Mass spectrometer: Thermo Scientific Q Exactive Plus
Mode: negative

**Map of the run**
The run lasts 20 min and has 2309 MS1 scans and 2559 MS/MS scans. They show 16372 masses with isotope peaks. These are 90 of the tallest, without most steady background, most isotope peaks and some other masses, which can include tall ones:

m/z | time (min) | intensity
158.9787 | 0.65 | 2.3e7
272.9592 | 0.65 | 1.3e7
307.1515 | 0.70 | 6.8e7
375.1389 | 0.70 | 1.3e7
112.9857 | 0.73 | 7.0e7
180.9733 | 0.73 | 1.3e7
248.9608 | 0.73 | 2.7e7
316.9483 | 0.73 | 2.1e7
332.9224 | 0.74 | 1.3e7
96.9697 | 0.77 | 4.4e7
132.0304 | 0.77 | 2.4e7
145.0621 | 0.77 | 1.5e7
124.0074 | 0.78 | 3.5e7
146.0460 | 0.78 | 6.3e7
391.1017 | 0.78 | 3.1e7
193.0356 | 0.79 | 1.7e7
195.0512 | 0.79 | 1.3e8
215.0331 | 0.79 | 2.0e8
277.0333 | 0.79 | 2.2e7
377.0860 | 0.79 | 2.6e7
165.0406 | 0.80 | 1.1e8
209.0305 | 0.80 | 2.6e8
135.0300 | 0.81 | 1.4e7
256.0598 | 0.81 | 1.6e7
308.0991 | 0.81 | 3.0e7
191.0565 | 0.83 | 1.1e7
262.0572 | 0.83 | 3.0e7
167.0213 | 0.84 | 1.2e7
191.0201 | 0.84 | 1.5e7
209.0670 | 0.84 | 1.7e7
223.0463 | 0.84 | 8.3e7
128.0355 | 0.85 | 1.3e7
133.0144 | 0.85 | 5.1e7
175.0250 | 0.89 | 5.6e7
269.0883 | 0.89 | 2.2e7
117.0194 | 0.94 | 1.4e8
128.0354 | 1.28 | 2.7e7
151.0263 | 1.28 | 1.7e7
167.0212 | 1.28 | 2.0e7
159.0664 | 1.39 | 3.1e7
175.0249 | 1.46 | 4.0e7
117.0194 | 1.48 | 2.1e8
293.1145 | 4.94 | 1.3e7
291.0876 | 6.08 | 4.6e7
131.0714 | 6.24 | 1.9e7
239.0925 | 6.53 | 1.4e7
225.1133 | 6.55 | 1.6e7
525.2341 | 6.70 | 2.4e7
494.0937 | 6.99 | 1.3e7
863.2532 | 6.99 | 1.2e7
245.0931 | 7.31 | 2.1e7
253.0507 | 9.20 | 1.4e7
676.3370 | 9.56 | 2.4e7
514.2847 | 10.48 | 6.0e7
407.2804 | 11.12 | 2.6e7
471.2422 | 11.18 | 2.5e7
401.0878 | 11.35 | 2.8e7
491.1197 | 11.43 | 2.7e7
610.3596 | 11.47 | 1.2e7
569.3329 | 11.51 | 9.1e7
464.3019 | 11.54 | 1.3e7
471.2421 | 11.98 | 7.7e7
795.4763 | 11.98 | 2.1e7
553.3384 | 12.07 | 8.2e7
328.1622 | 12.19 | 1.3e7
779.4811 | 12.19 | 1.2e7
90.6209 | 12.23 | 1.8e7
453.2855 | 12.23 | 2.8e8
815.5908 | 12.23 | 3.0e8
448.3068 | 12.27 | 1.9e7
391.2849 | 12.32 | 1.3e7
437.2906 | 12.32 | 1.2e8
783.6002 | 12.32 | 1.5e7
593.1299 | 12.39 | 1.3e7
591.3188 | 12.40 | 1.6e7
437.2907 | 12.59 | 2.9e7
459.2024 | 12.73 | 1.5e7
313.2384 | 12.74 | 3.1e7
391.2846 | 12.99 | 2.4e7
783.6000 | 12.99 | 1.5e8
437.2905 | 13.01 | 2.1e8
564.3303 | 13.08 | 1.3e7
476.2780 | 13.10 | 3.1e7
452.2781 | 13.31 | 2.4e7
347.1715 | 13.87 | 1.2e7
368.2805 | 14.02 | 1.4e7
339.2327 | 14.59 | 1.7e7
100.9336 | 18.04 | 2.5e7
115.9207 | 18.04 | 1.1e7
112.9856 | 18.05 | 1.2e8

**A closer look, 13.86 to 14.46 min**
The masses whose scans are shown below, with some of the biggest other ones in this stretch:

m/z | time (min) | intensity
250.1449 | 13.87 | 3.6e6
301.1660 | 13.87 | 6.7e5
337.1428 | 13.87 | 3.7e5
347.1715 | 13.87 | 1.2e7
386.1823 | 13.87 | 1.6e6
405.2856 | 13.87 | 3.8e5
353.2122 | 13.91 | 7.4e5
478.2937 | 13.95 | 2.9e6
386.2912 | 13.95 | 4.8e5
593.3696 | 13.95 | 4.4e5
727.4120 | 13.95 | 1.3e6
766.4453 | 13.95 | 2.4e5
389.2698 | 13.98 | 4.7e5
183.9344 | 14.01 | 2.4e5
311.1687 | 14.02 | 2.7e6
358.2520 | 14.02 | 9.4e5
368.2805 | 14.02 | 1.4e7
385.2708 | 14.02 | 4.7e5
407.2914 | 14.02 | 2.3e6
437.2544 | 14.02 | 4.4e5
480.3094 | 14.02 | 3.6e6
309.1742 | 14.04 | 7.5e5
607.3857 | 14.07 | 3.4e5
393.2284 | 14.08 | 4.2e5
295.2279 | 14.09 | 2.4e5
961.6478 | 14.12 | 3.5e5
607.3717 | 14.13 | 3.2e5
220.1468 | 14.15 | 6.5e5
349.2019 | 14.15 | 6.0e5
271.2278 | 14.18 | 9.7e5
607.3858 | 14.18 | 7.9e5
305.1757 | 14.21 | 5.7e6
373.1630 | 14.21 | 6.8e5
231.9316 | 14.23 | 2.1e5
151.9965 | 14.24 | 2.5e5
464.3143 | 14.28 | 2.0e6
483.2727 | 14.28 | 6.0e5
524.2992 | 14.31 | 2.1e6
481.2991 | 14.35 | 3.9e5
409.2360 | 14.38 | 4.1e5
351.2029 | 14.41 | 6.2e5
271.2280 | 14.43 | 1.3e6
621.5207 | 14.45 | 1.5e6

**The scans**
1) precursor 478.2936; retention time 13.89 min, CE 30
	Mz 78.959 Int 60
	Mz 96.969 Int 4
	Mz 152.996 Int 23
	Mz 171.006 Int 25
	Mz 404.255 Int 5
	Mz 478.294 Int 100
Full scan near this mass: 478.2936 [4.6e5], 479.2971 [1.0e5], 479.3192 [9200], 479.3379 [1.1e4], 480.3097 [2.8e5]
Ion C23H45NO7P-, likely [M-H]- of C23H46NO7P; structure open.
Ranked candidates for C23H46NO7P [M-H]-:
  GP-NAE 18:1, CCCCCCCCC=CCCCCCCCC(=O)NCCOP(=O)(O)OCC(O)CO, p=0.49
  CCCCCCCCC=CCCCCCCCC(=O)C(CN)OP(=O)(O)OCC(O)CO, p=0.08
  other, p=0.43
Peaks:
  m/z 78.959 O3P-
  m/z 96.969 H2O4P-
  m/z 152.996 C3H6O5P-
  m/z 171.006 C3H8O6P-
  m/z 478.294 C23H45NO7P- precursor

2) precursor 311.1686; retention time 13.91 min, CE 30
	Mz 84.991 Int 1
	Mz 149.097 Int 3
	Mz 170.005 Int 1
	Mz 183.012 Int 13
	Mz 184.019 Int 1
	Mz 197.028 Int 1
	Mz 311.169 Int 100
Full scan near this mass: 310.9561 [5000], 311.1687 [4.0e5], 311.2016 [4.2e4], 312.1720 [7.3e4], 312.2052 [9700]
Ion C17H27O3S-, likely [M-H]- of C17H28O3S; structure open.
Ranked candidates for C17H28O3S [M-H]-:
  4-undecan-3-ylbenzenesulfonic acid, CCCCCCCCC(CC)c1ccc(S(=O)(=O)O)cc1, p=0.13
  4-undecan-6-ylbenzenesulfonic acid, CCCCCC(CCCCC)c1ccc(S(=O)(=O)O)cc1, p=0.11
  C11-LAS, CCCCCCC(CCCC)c1ccc(S(=O)(=O)O)cc1, p=0.07
  4-undecan-2-ylbenzenesulfonic acid, CCCCCCCCCC(C)c1ccc(S(=O)(=O)O)cc1, p=0.07
  other, p=0.62
Peaks:
  m/z 149.097 C10H13O-
  m/z 183.012 C8H7O3S-
  m/z 197.028 C9H9O3S-
  m/z 311.169 C17H27O3S- precursor

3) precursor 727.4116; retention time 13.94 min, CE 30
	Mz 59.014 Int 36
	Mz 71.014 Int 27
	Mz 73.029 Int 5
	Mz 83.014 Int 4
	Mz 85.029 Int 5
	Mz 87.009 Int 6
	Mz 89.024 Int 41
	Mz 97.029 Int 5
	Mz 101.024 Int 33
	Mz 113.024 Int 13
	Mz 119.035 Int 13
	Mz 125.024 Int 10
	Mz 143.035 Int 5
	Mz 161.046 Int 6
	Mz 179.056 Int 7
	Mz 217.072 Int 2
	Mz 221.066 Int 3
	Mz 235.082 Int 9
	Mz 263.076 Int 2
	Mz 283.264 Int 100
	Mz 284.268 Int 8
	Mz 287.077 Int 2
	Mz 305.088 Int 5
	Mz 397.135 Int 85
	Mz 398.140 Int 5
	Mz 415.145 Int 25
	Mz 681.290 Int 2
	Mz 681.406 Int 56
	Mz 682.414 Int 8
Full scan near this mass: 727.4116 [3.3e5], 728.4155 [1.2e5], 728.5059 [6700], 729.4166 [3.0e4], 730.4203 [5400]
The ion is C34H63O16-.
Peaks:
  m/z 59.014 C2H3O2-
  m/z 71.014 C3H3O2-
  m/z 73.029 C3H5O2-
  m/z 85.029 C4H5O2-
  m/z 87.009 C3H3O3-
  m/z 89.024 C3H5O3-
  m/z 97.029 C5H5O2-
  m/z 101.024 C4H5O3-
  m/z 113.024 C5H5O3-
  m/z 119.035 C4H7O4-
  m/z 125.024 C6H5O3-
  m/z 143.035 C6H7O4-
  m/z 161.046 C6H9O5-
  m/z 179.056 C6H11O6-
  m/z 235.082 C9H15O7-
  m/z 283.264 C18H35O2-
  m/z 305.088 C12H17O9-
  m/z 397.135 C15H25O12-
  m/z 415.145 C15H27O13-
  m/z 681.406 C33H61O14- (CH2O2 lost)

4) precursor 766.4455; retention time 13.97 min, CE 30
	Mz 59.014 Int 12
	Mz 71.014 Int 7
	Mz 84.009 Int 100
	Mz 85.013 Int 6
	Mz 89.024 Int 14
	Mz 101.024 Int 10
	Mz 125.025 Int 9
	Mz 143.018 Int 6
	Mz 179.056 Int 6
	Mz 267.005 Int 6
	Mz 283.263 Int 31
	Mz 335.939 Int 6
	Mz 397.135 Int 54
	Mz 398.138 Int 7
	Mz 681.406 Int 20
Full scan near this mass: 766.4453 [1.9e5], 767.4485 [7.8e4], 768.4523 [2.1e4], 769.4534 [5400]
Unassigned.

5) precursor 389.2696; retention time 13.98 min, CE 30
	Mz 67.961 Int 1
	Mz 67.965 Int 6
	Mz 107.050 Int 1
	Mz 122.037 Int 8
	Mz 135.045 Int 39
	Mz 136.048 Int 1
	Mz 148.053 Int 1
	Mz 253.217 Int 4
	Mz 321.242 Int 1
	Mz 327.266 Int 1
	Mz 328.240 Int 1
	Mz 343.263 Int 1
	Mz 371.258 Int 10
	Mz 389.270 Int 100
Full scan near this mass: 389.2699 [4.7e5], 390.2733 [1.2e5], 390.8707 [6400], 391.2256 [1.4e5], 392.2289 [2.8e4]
Ion C24H37O4-, likely [M-H]- of C24H38O4; structure open.
Ranked candidates for C24H38O4 [M-H]-:
  Cc1cc(O)cc2c1OC(C)(CCCC(C)CCCC(C)CCC(=O)O)CC2 (in silico), p=0.19
  other, p=0.81
Peaks:
  m/z 122.037 C7H6O2-•
  m/z 135.045 C8H7O2-
  m/z 253.217 C16H29O2-
  m/z 371.258 C24H35O3- (H2O lost)
  m/z 389.270 C24H37O4- precursor

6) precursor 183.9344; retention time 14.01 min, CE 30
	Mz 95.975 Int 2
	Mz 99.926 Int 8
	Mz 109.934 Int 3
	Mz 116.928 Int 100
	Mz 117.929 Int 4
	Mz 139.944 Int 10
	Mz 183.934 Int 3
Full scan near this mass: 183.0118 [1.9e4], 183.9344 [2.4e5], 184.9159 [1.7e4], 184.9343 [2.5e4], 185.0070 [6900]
Reads as inorganic or metal-containing ion.

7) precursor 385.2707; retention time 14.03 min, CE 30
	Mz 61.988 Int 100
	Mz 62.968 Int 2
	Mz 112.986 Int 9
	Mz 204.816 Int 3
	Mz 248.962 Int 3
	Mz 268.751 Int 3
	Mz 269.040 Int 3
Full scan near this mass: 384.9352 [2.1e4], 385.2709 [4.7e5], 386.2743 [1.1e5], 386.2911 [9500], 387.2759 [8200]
Best ion formula, uncertain: C20H37N2O5-.

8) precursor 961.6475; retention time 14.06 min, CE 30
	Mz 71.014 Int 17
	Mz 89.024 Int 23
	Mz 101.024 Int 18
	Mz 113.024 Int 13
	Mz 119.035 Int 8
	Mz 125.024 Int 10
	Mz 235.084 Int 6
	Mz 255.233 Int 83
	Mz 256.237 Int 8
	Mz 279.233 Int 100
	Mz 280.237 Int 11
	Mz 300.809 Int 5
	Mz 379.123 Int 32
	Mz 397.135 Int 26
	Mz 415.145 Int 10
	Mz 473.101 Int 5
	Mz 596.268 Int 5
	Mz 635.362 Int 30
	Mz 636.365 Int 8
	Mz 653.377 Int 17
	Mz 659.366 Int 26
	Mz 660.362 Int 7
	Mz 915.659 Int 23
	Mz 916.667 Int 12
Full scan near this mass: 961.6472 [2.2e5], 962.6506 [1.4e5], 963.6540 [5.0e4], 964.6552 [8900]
No confident match or formula.

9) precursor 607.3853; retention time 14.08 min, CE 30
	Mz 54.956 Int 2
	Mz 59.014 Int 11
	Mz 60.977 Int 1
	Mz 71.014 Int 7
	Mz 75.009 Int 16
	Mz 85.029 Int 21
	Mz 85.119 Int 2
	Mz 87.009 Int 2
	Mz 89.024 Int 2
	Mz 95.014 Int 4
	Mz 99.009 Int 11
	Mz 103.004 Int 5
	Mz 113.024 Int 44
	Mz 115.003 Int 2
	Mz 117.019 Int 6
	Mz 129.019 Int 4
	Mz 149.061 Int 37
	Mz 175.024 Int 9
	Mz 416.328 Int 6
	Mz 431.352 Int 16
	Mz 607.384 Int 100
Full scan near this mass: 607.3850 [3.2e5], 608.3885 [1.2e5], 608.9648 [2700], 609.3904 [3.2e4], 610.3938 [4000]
The ion is C34H55O9-.
Peaks:
  m/z 59.014 C2H3O2-
  m/z 71.014 C3H3O2-
  m/z 75.009 C2H3O3-
  m/z 85.029 C4H5O2-
  m/z 87.009 C3H3O3-
  m/z 89.024 C3H5O3-
  m/z 95.014 C5H3O2-
  m/z 99.009 C4H3O3-
  m/z 103.004 C3H3O4-
  m/z 113.024 C5H5O3-
  m/z 115.003 C4H3O4-
  m/z 117.019 C4H5O4-
  m/z 129.019 C5H5O4-
  m/z 149.061 C9H9O2-
  m/z 175.024 C6H7O6-
  m/z 416.328 C27H44O3-•
  m/z 431.352 C28H47O3-
  m/z 607.384 C34H55O9- precursor

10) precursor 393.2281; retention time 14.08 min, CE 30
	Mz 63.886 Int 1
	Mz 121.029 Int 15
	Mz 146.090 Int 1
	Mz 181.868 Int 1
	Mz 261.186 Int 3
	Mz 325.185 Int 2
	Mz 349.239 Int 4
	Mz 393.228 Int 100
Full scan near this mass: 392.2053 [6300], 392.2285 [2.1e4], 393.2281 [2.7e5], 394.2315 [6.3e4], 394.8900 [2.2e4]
Ion C22H33O6-, likely [M-H]- of C22H34O6; structure open. Class: Benzene and substituted derivatives.
Peaks:
  m/z 121.029 C7H5O2-
  m/z 261.186 C17H25O2-
  m/z 349.239 C21H33O4- (CO2 lost)
  m/z 393.228 C22H33O6- precursor

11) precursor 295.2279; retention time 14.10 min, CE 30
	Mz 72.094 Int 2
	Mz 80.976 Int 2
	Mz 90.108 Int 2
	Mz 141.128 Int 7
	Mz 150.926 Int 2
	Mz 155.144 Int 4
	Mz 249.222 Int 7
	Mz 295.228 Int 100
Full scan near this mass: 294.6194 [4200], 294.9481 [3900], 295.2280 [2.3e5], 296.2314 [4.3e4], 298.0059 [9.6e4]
The ion is C18H31O3-.
Peaks:
  m/z 141.128 C9H17O-
  m/z 155.144 C10H19O-
  m/z 249.222 C17H29O- (CH2O2 lost)
  m/z 295.228 C18H31O3- precursor

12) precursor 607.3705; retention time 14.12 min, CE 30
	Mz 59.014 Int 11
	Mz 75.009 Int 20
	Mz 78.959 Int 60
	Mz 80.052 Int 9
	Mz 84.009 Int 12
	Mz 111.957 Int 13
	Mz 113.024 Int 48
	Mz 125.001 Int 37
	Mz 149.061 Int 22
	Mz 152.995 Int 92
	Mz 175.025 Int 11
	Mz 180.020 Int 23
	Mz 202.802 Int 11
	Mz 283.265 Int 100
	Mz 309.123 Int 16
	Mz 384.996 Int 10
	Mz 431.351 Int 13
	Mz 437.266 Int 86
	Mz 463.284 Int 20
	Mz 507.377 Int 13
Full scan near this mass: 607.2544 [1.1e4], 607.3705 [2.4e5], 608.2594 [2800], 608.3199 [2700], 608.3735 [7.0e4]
Best ion formula, uncertain: C30H55O12-. This ion alone may not settle the call. Much of the strong signal is not assigned to this ion.

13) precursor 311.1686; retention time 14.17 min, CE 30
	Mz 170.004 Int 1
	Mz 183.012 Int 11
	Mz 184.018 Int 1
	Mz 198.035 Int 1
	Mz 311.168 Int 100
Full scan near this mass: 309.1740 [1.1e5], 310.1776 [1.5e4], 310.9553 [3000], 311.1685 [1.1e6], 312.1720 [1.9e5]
Ion C17H27O3S-, likely [M-H]- of C17H28O3S; structure open. Class: Benzene and substituted derivatives.
Ranked candidates for C17H28O3S [M-H]-:
  4-undecan-3-ylbenzenesulfonic acid, CCCCCCCCC(CC)c1ccc(S(=O)(=O)O)cc1, p=0.13
  4-undecan-6-ylbenzenesulfonic acid, CCCCCC(CCCCC)c1ccc(S(=O)(=O)O)cc1, p=0.11
  C11-LAS, CCCCCCC(CCCC)c1ccc(S(=O)(=O)O)cc1, p=0.07
  4-undecan-2-ylbenzenesulfonic acid, CCCCCCCCCC(C)c1ccc(S(=O)(=O)O)cc1, p=0.07
  other, p=0.62
Peaks:
  m/z 183.012 C8H7O3S-
  m/z 311.168 C17H27O3S- precursor

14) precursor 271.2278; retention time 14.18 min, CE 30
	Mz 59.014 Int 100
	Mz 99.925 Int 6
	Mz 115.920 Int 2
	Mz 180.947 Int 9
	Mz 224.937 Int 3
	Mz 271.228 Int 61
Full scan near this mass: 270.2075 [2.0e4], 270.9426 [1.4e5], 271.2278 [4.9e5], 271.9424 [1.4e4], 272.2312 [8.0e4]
The ion is C16H31O3-. Class: Fatty Acyls.
Peaks:
  m/z 59.014 C2H3O2-
  m/z 271.228 C16H31O3- precursor

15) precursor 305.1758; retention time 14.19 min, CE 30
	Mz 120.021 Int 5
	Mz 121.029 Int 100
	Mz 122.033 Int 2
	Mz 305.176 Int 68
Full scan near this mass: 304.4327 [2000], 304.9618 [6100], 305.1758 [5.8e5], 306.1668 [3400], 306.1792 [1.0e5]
Ion C18H25O4-, likely [M-H]- of C18H26O4; structure open.
Ranked candidates for C18H26O4 [M-H]-:
  4-(8-methylnonoxycarbonyl)benzoic acid, CC(C)CCCCCCCOC(=O)c1ccc(C(=O)O)cc1, p=0.10
  4-(2-propylheptoxycarbonyl)benzoic acid, CCCCCC(CCC)COC(=O)c1ccc(C(=O)O)cc1, p=0.05
  other, p=0.85
Peaks:
  m/z 121.029 C7H5O2-
  m/z 305.176 C18H25O4- precursor

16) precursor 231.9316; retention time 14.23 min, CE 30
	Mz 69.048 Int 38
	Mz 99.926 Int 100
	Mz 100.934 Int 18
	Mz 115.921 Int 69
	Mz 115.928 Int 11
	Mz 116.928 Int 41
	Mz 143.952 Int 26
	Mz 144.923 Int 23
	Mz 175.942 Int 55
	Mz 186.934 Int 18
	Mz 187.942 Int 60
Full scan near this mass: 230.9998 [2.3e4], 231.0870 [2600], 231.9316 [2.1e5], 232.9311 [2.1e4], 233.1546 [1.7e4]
Reads as inorganic or metal-containing ion.

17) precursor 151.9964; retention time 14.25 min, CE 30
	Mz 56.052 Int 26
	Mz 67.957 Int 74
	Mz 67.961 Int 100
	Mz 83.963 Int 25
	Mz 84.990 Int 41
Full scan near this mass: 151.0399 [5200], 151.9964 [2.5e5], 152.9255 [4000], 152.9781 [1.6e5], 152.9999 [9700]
Reads as inorganic or metal-containing ion.

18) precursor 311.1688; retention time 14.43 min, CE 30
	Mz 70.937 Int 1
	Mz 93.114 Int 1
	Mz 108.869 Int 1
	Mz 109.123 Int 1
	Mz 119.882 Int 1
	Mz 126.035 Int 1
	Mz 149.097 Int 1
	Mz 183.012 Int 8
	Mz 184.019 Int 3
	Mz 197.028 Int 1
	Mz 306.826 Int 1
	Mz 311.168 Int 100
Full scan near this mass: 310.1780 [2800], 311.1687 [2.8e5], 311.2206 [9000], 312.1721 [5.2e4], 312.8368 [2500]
Ion C17H27O3S-, likely [M-H]- of C17H28O3S; structure open. Class: Benzene and substituted derivatives.
Ranked candidates for C17H28O3S [M-H]-:
  4-undecan-2-ylbenzenesulfonic acid, CCCCCCCCCC(C)c1ccc(S(=O)(=O)O)cc1, p=0.19
  other, p=0.81
Peaks:
  m/z 149.097 C10H13O-
  m/z 183.012 C8H7O3S-
  m/z 184.019 C8H8O3S-•
  m/z 197.028 C9H9O3S-
  m/z 311.168 C17H27O3S- precursor

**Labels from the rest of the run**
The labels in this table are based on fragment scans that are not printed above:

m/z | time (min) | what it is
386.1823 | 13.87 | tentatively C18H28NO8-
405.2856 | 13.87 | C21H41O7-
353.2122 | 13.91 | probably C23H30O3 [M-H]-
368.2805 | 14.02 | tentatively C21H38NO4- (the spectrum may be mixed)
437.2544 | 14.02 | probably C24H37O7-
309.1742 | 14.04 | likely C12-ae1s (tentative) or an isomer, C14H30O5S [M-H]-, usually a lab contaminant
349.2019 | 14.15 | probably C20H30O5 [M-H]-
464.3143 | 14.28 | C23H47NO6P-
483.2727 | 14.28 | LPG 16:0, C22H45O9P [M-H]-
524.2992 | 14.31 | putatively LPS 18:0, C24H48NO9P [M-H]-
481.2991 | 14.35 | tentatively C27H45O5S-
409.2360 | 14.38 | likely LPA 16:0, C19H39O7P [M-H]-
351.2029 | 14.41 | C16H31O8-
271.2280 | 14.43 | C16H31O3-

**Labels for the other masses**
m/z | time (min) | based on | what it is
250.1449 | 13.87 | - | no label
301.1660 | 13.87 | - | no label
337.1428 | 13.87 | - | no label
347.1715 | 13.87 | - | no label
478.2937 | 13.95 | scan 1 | probably C23H46NO7P [M-H]-
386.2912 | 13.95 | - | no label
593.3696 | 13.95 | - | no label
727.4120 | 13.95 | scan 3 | C34H63O16-
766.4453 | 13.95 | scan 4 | no label
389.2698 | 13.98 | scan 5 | probably C24H38O4 [M-H]-
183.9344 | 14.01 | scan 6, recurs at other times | probably an inorganic or metal-containing ion (perhaps background, or a peak's tail)
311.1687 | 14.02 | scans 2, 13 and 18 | probably C17H28O3S [M-H]-
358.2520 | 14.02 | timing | probably [M+Cl]- of the molecule that gives 368.2805 (tentatively C20H37NO2)
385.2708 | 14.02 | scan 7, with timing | probably [M+NO3]- of the molecule that gives 368.2805 (tentatively C20H37NO2)
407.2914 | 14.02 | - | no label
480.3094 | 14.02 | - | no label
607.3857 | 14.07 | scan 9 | C34H55O9-
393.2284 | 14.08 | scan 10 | probably C22H34O6 [M-H]-
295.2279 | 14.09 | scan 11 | C18H31O3-
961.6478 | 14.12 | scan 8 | no label
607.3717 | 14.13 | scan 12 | tentatively C30H55O12- (the spectrum may be mixed)
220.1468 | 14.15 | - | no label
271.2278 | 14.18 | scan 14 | C16H31O3-
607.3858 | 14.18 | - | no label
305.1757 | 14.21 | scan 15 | probably C18H26O4 [M-H]-
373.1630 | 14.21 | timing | probably [M-H+HCOONa]- of the molecule that gives 305.1757 (C18H26O4)
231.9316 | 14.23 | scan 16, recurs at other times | probably an inorganic or metal-containing ion (perhaps background, or a peak's tail)
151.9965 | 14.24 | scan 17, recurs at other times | probably an inorganic or metal-containing ion (perhaps background, or a peak's tail)
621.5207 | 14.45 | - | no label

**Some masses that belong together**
- At 14.02 min, 3 masses probably come from one molecule, C20H37NO2: 368.2805 [M+HCOO]-, 358.2520 [M+Cl]- and 385.2708 [M+NO3]-.
- At 14.21 min, 2 masses probably come from one molecule, C18H26O4: 305.1757 [M-H]- and 373.1630 [M-H+HCOONa]-.